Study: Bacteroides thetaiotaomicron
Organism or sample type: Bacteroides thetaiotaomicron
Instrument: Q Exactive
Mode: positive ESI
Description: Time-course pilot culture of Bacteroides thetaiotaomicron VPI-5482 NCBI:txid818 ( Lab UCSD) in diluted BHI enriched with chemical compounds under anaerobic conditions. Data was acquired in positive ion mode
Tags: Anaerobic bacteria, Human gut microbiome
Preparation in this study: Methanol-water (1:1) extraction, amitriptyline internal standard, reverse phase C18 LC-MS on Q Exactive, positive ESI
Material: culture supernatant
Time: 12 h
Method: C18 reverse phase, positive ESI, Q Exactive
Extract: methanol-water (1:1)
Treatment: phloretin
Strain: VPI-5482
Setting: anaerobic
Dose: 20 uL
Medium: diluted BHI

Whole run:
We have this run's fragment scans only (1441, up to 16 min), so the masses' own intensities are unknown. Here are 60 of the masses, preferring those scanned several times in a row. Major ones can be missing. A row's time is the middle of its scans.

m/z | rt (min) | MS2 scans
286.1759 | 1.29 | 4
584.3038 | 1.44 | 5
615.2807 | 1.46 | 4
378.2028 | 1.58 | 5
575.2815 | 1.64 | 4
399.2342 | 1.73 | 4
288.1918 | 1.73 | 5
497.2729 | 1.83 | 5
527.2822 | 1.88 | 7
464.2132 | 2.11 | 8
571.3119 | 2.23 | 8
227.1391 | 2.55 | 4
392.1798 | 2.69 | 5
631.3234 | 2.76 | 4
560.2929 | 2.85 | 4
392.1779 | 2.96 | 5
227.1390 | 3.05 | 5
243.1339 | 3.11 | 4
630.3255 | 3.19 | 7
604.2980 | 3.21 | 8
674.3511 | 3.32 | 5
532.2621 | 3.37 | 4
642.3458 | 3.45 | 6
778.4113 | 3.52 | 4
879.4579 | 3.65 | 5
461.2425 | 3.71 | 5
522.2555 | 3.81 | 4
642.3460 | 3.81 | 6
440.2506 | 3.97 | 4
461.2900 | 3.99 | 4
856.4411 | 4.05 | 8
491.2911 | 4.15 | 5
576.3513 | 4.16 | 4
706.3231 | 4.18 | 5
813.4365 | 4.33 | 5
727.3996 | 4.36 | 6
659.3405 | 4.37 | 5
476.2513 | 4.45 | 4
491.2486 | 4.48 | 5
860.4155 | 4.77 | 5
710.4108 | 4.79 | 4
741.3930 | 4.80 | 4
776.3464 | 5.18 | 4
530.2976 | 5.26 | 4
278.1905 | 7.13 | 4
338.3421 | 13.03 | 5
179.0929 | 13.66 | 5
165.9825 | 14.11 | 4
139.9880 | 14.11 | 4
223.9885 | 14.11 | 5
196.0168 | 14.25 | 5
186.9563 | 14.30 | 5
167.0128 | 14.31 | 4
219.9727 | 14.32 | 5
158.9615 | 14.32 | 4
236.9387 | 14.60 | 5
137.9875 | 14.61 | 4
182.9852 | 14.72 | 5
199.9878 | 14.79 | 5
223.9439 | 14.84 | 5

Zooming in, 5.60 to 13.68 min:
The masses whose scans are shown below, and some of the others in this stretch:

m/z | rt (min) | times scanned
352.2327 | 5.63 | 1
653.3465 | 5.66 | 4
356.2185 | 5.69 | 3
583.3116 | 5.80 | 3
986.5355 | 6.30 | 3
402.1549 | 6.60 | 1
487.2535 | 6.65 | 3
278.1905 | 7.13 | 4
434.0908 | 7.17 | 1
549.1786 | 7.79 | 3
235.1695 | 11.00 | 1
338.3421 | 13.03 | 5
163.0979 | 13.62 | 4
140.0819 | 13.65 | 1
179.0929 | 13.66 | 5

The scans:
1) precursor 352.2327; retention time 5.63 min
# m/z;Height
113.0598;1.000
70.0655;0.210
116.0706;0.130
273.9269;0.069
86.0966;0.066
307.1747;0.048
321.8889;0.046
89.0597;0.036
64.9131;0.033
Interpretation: The ion is C16H34NO7+.
Peak assignments: 113.0598 C6H9O2+; 307.1747 C14H27O7+ (loss of C2H7N)

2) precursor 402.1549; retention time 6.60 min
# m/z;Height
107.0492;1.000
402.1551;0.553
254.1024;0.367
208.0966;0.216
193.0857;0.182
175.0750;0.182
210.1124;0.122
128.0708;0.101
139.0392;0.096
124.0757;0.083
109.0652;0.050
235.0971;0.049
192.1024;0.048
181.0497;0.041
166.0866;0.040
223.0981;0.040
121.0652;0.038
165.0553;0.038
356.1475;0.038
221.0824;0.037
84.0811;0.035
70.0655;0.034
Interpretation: C21H24NO7+; most likely C21H23NO7 as [M+H]+. No structure assigned.
Peak assignments: 107.0492 C7H7O+; 109.0652 C7H9O+; 124.0757 C7H10NO+; 128.0708 C6H10NO2+; 139.0392 C7H7O3+; 166.0866 C9H12NO2+; 175.0750 C11H11O2+; 181.0497 C9H9O4+; 192.1024 C11H14NO2+; 193.0857 C11H13O3+; 208.0966 C11H14NO3+; 210.1124 C11H16NO3+; 235.0971 C13H15O4+; 254.1024 C12H16NO5+; 402.1551 C21H24NO7+ (precursor)

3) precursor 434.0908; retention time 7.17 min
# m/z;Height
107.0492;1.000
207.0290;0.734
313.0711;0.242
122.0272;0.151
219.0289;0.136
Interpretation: Ion formula probably C20H20NO8S+.
Peak assignments: 107.0492 C7H7O+; 122.0272 C3H8NO2S+; 207.0290 C10H7O5+; 219.0289 C11H7O5+; 313.0711 C17H13O6+

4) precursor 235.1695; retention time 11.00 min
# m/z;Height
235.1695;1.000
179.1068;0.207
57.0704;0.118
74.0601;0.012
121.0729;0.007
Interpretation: C15H23O2+; most likely C15H22O2 as [M+H]+. No structure assigned.
Peak assignments: 57.0704 C4H9+; 179.1068 C11H15O2+ (loss of C4H8); 235.1695 C15H23O2+ (precursor)
Structure candidates for C15H22O2 [M+H]+, most likely first: 3,5-Ditert-butyl-4-hydroxybenzaldehyde, CC(C)(C)c1cc(C=O)cc(C(C)(C)C)c1O (38%); butan-2-yl 4-tert-butylbenzoate, CCC(C)OC(=O)c1ccc(C(C)(C)C)cc1 (6%); 3,5-Di-tert-butylsalicylaldehyde, CC(C)(C)c1cc(C=O)c(O)c(C(C)(C)C)c1 (5%); something else (51%)

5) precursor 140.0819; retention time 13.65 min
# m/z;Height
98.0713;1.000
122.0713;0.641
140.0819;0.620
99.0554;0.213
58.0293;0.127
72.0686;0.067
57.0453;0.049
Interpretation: The ion is C6H10N3O+. Class: Organonitrogen compounds.
Peak assignments: 57.0453 C2H5N2+ (loss of C4H5NO); 58.0293 C2H4NO+ (loss of C4H6N2); 98.0713 C4H8N3+ (loss of C2H2O); 99.0554 C4H7N2O+ (loss of C2H3N); 122.0713 C6H8N3+ (loss of H2O); 140.0819 C6H10N3O+ (precursor)

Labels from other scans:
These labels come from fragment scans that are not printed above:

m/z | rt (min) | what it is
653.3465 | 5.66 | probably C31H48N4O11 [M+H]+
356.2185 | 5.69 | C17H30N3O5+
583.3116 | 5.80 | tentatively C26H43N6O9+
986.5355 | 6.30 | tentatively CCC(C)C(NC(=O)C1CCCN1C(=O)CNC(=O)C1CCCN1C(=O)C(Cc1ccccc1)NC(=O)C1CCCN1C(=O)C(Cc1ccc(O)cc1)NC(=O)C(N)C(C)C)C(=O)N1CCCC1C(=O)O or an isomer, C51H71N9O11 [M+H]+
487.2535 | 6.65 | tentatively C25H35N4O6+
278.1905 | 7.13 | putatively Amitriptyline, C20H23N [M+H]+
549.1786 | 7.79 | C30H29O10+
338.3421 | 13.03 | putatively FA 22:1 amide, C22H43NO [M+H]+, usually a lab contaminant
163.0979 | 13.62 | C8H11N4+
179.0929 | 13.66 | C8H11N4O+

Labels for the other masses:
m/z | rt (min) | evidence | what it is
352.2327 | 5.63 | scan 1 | C16H34NO7+
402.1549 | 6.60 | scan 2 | probably C21H23NO7 [M+H]+
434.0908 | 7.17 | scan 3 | tentatively C20H20NO8S+
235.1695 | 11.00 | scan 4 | probably C15H22O2 [M+H]+
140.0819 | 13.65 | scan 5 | C6H10N3O+